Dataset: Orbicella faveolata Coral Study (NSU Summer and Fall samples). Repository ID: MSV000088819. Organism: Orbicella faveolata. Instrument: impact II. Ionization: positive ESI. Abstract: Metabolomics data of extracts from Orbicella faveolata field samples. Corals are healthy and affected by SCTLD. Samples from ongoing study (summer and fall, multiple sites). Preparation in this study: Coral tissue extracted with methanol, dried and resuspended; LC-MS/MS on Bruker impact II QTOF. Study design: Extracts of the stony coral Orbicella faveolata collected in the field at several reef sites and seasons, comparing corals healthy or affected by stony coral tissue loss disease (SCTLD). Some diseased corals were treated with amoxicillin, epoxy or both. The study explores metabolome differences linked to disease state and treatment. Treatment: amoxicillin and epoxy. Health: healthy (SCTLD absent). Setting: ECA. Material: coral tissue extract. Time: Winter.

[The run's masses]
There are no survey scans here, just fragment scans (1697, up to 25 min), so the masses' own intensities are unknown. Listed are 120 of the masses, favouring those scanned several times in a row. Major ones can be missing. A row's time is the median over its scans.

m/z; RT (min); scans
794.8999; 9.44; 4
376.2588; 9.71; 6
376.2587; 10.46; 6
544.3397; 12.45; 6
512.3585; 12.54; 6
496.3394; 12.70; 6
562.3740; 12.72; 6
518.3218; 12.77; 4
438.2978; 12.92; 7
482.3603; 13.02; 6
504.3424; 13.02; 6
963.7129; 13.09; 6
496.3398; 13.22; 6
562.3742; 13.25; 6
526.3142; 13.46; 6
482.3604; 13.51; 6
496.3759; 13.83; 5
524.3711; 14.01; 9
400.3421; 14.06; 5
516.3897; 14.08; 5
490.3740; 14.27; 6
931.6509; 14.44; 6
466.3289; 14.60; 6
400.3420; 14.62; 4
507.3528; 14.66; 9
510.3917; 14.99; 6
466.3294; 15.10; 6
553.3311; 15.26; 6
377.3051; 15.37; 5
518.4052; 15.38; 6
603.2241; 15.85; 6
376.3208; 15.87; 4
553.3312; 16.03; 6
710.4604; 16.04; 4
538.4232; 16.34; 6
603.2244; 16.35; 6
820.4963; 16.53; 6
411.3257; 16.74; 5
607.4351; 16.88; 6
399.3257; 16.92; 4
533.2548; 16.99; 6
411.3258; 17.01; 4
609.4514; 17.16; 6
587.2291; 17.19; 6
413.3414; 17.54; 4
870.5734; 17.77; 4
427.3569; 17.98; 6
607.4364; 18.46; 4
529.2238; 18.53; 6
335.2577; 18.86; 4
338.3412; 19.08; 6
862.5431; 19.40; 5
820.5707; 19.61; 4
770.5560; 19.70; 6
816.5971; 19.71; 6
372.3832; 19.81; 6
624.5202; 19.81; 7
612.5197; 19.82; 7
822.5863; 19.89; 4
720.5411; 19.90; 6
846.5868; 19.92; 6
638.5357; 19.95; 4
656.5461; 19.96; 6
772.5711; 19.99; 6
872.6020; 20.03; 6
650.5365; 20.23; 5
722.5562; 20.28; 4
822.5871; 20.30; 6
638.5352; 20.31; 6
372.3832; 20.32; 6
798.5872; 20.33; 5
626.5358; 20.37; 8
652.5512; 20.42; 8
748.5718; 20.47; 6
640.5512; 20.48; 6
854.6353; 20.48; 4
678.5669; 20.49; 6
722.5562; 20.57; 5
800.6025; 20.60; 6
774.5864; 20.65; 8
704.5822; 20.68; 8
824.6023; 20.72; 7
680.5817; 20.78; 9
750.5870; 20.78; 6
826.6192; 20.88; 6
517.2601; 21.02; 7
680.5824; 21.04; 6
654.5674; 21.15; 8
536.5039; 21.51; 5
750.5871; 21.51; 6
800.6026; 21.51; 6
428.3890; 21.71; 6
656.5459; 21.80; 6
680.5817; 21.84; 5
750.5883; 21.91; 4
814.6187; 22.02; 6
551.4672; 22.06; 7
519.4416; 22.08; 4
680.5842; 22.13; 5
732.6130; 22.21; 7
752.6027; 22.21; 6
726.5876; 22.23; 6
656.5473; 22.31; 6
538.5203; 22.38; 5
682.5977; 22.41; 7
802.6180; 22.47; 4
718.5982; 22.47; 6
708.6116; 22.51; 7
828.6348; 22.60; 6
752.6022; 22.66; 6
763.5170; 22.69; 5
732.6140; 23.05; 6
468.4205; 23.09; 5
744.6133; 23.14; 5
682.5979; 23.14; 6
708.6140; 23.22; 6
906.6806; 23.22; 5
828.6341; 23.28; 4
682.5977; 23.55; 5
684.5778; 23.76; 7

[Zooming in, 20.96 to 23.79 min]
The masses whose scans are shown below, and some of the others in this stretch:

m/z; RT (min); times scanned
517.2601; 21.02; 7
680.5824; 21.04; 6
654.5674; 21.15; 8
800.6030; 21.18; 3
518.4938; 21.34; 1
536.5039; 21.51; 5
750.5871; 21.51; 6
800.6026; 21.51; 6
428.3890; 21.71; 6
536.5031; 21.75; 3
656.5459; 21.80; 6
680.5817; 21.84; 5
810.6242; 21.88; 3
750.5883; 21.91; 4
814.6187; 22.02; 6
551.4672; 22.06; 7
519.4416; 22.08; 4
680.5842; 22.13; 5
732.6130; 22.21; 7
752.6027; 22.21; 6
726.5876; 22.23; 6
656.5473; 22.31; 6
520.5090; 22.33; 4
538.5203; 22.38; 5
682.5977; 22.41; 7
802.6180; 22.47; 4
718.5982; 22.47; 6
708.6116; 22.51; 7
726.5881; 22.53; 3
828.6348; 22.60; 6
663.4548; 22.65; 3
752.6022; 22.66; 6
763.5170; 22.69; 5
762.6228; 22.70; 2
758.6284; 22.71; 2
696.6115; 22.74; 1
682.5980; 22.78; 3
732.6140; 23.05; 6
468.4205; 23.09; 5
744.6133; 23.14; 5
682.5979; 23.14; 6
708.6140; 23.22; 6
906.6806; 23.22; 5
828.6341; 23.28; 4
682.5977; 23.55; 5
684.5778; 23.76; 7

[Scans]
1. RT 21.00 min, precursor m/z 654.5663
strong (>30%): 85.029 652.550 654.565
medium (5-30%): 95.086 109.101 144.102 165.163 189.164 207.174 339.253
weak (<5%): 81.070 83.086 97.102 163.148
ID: The ion is best explained as C39H76NO6+.
Peak formulas, by exact mass:
- 81.070 C6H9+
- 83.086 C6H11+
- 85.029 C4H5O2+
- 95.086 C7H11+
- 97.102 C7H13+
- 109.101 C8H13+
- 165.163 C12H21+
- 189.164 C14H21+
- 207.174 C14H23O+
- 339.253 C20H35O4+
- 654.565 precursor

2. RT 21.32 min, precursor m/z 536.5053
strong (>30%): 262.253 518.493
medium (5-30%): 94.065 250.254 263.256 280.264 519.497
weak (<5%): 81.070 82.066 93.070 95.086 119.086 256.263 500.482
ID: Ion C34H66NO3+, likely [M+H]+ of C34H65NO3; structure open. Estimated probability 0.96.
Peak formulas, by exact mass:
- 81.070 C6H9+
- 94.065 C6H8N+
- 95.086 C7H11+
- 119.086 C9H11+
- 250.254 C17H32N+
- 262.253 C18H32N+
- 280.264 C18H34NO+
- 500.482 C34H62NO+ (loss of 2 H2O)
- 518.493 C34H64NO2+ (loss of H2O)

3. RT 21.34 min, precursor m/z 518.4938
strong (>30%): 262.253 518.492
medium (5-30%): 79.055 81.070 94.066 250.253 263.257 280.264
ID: Ion C34H64NO2+, likely [M+H-H2O]+ of C34H65NO3; structure open. Estimated probability 0.99.
Peak formulas, by exact mass:
- 79.055 C6H7+
- 81.070 C6H9+
- 94.066 C6H8N+
- 250.253 C17H32N+
- 262.253 C18H32N+
- 280.264 C18H34NO+
- 518.492 precursor

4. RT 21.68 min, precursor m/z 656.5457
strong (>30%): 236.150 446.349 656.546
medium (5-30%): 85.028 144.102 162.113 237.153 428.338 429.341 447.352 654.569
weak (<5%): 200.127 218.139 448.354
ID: DGTS or DGTA betaine lipid; DGTS 28:0; C38H73NO7; [M+H]+. Only the total of carbons and double bonds is known.
Peak formulas, by exact mass:
- 85.028 C4H5O2+
- 144.102 C7H14NO2+
- 162.113 C7H16NO3+
- 236.150 C10H22NO5+
- 428.338 C24H46NO5+
- 446.349 C24H48NO6+
- 656.546 precursor

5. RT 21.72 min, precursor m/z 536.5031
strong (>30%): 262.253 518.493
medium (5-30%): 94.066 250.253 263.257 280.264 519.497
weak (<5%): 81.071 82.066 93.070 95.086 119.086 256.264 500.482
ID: Ion C34H66NO3+, likely [M+H]+ of C34H65NO3; structure open. Estimated probability 0.97.
Peak formulas, by exact mass:
- 93.070 C7H9+
- 94.066 C6H8N+
- 95.086 C7H11+
- 250.253 C17H32N+
- 262.253 C18H32N+
- 280.264 C18H34NO+
- 518.493 C34H64NO2+ (loss of H2O)

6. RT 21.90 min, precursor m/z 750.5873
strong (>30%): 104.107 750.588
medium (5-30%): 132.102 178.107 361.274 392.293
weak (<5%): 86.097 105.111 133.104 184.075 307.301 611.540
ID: Composition C44H80NO8+; not identified further. Estimated probability 0.99. Class: Glycerolipids.
Peak formulas, by exact mass:
- 104.107 C5H14NO+
- 132.102 C6H14NO2+
- 178.107 C7H16NO4+
- 361.274 C23H37O3+
- 750.588 precursor

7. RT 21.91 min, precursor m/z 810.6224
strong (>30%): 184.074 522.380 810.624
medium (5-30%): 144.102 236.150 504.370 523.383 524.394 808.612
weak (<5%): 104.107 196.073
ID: DGTS 40:7, C50H83NO7, [M+H]+; DGTS or DGTA betaine lipid by its class-specific fragments. Sum composition; the individual chains are not resolved.
Peak formulas, by exact mass:
- 144.102 C7H14NO2+
- 236.150 C10H22NO5+
- 504.370 C30H50NO5+
- 522.380 C30H52NO6+
- 524.394 C30H54NO6+
- 810.624 precursor

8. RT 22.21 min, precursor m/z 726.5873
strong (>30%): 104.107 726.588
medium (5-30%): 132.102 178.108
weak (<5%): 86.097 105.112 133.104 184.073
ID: Best ion formula, uncertain: C42H80NO8+.
Peak formulas, by exact mass:
- 86.097 C5H12N+
- 104.107 C5H14NO+
- 132.102 C6H14NO2+
- 178.108 C7H16NO4+
- 726.588 precursor

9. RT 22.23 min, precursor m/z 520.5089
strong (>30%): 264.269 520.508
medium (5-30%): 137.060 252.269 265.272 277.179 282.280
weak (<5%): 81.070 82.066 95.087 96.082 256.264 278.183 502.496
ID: Composition C34H66NO2+; not identified further. Estimated probability 1.00. Class: Sphingolipids.
Peak formulas, by exact mass:
- 137.060 C8H9O2+
- 252.269 C17H34N+
- 264.269 C18H34N+
- 282.280 C18H36NO+
- 520.508 precursor

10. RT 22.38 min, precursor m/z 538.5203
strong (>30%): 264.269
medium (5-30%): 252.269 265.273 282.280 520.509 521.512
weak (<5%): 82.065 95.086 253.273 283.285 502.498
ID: Level 3: Cer 18:1;O2/16:0 | C34H67NO3 | [M+H]+. Double-bond positions are not determined.
Peak formulas, by exact mass:
- 252.269 C17H34N+
- 264.269 C18H34N+
- 282.280 C18H36NO+
- 520.509 C34H66NO2+ (loss of H2O)

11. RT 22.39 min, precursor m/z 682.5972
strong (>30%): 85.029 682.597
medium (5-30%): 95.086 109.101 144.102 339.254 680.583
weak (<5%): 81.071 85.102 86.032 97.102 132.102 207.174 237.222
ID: Formula candidates: C41H80NO6+ 0.88. If C41H80NO6+: fragments: 339.254 C20H35O4+, 207.174 C14H23O+, 109.101 C8H13+, 97.102 C7H13+, 95.086 C7H11+, 85.102 C6H13+, 85.029 C4H5O2+.

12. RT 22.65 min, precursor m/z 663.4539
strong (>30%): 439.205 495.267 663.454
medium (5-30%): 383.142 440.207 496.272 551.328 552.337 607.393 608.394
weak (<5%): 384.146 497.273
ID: Putatively Tris(2,4-di-tert-butylphenyl)phosphate (C42H63O4P, [M+H]+): CC(C)(C)c1ccc(OP(=O)(Oc2ccc(C(C)(C)C)cc2C(C)(C)C)Oc2ccc(C(C)(C)C)cc2C(C)(C)C)c(C(C)(C)C)c1 Isomers are not excluded.
Peak formulas, by exact mass:
- 383.142 C22H24O4P+
- 439.205 C26H32O4P+
- 495.267 C30H40O4P+
- 551.328 C34H48O4P+
- 607.393 C38H56O4P+ (loss of C4H8)
- 663.454 precursor

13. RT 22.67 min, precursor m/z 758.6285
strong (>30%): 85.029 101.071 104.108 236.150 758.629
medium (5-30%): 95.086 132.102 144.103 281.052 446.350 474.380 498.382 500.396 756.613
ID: Low-mass fragments fit 132.102 C6H14NO2+, 104.108 C5H14NO+, 101.071 C4H9N2O+, 95.086 C7H11+, 85.029 C4H5O2+.

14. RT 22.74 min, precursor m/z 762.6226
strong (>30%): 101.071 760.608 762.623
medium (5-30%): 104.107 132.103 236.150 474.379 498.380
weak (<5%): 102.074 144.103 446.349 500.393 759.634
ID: Fragments are those of a DGTS or DGTA betaine lipid. Mass fits DGTS 36:3, C46H83NO7, as [M+H]+.
Peak formulas, by exact mass:
- 132.103 C6H14NO2+
- 236.150 C10H22NO5+
- 474.379 C26H52NO6+
- 498.380 C28H52NO6+
- 762.623 precursor

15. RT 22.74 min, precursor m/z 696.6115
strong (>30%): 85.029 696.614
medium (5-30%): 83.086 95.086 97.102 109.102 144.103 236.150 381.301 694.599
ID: Formula candidates: C42H82NO6+ 0.61. If C42H82NO6+: peaks explained: 381.301 C23H41O4+, 236.150 C10H22NO5+, 97.102 C7H13+, 95.086 C7H11+, 85.029 C4H5O2+, 83.086 C6H11+.

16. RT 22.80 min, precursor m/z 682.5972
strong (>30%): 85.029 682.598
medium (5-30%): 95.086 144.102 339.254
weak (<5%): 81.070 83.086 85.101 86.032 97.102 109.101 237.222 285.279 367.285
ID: Precursor ion composition C41H80NO6+; no structure assigned.
Peak formulas, by exact mass:
- 85.029 C4H5O2+
- 85.101 C6H13+
- 95.086 C7H11+
- 109.101 C8H13+
- 237.222 C16H29O+
- 285.279 C18H37O2+
- 339.254 C20H35O4+
- 367.285 C22H39O4+
- 682.598 precursor

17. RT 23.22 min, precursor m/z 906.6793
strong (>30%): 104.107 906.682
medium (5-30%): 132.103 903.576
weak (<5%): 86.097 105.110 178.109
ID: Low-mass fragments fit 132.103 C6H14NO2+, 104.107 C5H14NO+.

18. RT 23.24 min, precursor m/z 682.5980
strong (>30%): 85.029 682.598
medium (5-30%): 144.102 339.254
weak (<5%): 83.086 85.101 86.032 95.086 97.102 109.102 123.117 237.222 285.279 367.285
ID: Level 4: C41H80NO6+.
Peak formulas, by exact mass:
- 85.029 C4H5O2+
- 95.086 C7H11+
- 109.102 C8H13+
- 339.254 C20H35O4+
- 682.598 precursor

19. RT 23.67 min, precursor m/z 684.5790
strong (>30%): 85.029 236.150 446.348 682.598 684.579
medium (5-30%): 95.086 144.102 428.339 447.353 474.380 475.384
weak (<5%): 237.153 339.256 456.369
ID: Lipid: DGTS 30:0 (C40H77NO7, [M+H]+).
Peak formulas, by exact mass:
- 85.029 C4H5O2+
- 95.086 C7H11+
- 144.102 C7H14NO2+
- 236.150 C10H22NO5+
- 428.339 C24H46NO5+
- 446.348 C24H48NO6+
- 456.369 C26H50NO5+
- 474.380 C26H52NO6+
- 684.579 precursor

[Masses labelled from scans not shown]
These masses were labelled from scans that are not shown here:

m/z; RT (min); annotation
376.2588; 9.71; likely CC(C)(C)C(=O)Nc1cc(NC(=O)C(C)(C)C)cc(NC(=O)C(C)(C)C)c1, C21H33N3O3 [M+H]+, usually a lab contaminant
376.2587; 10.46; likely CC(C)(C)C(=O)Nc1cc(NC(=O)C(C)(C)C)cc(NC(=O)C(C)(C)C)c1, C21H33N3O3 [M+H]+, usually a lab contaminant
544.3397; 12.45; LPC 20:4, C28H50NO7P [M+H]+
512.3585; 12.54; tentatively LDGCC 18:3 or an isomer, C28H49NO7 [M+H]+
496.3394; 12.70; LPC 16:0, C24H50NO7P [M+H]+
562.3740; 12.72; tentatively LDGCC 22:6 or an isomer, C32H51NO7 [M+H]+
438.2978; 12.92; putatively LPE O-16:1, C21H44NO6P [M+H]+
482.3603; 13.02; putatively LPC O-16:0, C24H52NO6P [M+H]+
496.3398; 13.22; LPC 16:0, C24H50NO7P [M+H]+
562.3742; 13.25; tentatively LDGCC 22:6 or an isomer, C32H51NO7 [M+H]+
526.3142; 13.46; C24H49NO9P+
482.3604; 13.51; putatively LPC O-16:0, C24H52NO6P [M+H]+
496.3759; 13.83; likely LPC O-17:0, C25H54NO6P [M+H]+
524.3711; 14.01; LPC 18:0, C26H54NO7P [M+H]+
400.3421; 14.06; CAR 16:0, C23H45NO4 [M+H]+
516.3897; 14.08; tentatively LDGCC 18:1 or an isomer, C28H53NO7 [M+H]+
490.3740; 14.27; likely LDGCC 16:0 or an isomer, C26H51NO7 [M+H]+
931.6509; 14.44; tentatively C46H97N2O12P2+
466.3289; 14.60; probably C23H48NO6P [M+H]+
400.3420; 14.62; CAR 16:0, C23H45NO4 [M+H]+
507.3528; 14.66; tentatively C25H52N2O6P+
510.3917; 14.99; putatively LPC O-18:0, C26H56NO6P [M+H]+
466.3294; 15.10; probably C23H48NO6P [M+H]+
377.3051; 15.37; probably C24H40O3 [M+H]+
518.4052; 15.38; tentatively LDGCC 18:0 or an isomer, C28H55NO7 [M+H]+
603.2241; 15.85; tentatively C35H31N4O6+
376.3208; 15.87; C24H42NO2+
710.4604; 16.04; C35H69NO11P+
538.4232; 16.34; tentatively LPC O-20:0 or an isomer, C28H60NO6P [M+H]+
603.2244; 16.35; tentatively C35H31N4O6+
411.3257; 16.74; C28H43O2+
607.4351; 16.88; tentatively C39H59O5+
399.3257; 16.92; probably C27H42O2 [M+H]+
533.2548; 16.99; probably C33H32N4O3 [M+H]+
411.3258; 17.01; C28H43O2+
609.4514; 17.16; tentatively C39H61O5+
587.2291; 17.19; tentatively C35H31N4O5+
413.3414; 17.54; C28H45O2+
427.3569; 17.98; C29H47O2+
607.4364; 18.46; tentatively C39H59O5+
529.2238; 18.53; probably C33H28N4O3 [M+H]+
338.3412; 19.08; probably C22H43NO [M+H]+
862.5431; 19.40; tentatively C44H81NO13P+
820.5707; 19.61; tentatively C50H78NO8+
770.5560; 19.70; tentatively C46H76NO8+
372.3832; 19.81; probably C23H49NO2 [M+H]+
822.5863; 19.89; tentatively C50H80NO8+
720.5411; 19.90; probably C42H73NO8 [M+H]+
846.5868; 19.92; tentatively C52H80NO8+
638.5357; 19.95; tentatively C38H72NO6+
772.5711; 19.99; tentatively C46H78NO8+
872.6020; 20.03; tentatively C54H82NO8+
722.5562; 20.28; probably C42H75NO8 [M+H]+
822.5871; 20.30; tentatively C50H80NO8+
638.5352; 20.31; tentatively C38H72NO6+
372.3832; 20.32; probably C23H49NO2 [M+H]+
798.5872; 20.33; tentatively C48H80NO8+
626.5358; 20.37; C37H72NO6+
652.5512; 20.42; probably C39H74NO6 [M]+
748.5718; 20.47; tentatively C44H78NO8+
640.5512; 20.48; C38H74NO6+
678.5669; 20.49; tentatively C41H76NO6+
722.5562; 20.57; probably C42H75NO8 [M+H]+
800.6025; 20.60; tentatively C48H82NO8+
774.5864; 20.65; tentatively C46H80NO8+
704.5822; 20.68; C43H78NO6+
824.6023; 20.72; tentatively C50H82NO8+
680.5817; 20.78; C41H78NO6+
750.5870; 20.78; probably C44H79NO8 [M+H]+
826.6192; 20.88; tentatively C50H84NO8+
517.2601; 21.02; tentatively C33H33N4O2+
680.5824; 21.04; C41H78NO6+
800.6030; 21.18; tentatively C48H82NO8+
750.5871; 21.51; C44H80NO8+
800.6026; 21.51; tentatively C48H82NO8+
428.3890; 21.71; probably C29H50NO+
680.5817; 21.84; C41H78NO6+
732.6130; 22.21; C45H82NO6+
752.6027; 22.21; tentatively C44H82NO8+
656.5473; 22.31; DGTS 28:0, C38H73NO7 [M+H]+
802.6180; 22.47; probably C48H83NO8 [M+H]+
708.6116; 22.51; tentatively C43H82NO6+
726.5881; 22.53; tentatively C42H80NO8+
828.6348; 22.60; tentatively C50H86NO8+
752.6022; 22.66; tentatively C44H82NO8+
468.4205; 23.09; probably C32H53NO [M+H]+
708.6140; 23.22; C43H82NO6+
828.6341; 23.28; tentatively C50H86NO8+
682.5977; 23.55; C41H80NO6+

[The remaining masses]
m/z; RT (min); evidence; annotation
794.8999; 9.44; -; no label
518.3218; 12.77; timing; probably [M+Na]+ of the molecule that gives 496.3394 (LPC 16:0)
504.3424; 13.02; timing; probably [M+Na]+ of the molecule that gives 482.3603 (putatively LPC O-16:0)
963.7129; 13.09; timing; probably [2M+H]+ of the molecule that gives 482.3603 (putatively LPC O-16:0)
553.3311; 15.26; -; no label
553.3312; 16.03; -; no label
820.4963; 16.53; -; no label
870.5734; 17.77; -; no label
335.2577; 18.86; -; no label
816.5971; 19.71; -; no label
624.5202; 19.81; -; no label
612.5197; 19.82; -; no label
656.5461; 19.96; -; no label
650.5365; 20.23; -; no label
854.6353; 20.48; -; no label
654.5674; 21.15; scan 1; C39H76NO6+
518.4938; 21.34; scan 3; probably C34H65NO3 [M+H-H2O]+
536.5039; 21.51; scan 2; probably C34H65NO3 [M+H]+
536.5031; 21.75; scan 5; probably C34H65NO3 [M+H]+
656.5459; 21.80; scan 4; DGTS 28:0, C38H73NO7 [M+H]+
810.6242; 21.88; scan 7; DGTS 40:7, C50H83NO7 [M+H]+
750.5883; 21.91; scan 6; C44H80NO8+
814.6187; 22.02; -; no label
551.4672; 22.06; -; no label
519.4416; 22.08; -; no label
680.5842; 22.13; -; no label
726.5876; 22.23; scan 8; tentatively C42H80NO8+
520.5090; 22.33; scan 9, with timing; probably [M+H-H2O]+ of the molecule that gives 538.5203 (Cer 18:1;O2/16:0)
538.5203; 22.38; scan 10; Cer 18:1;O2/16:0, C34H67NO3 [M+H]+
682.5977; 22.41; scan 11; no label
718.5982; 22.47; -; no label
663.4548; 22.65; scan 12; putatively Tris(2,4-di-tert-butylphenyl)phosphate, C42H63O4P [M+H]+, usually a lab contaminant
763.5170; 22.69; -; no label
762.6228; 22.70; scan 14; DGTS 36:3, C46H83NO7 [M+H]+
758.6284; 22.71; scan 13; no label
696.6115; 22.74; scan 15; no label
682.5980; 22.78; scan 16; C41H80NO6+
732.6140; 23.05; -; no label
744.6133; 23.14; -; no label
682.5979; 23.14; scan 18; C41H80NO6+
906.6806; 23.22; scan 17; no label
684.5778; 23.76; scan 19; DGTS 30:0, C40H77NO7 [M+H]+

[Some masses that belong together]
- At 12.70 min, 2 masses probably come from one molecule, LPC 16:0 (C24H50NO7P): 496.3394 [M+H]+ and 518.3218 [M+Na]+.
- At 13.02 min, 3 masses probably come from one molecule, putatively LPC O-16:0 (C24H52NO6P): 482.3603 [M+H]+, 504.3424 [M+Na]+ and 963.7129 [2M+H]+.
- At 22.38 min, 2 masses probably come from one molecule, Cer 18:1;O2/16:0 (C34H67NO3): 538.5203 [M+H]+ and 520.5090 [M+H-H2O]+.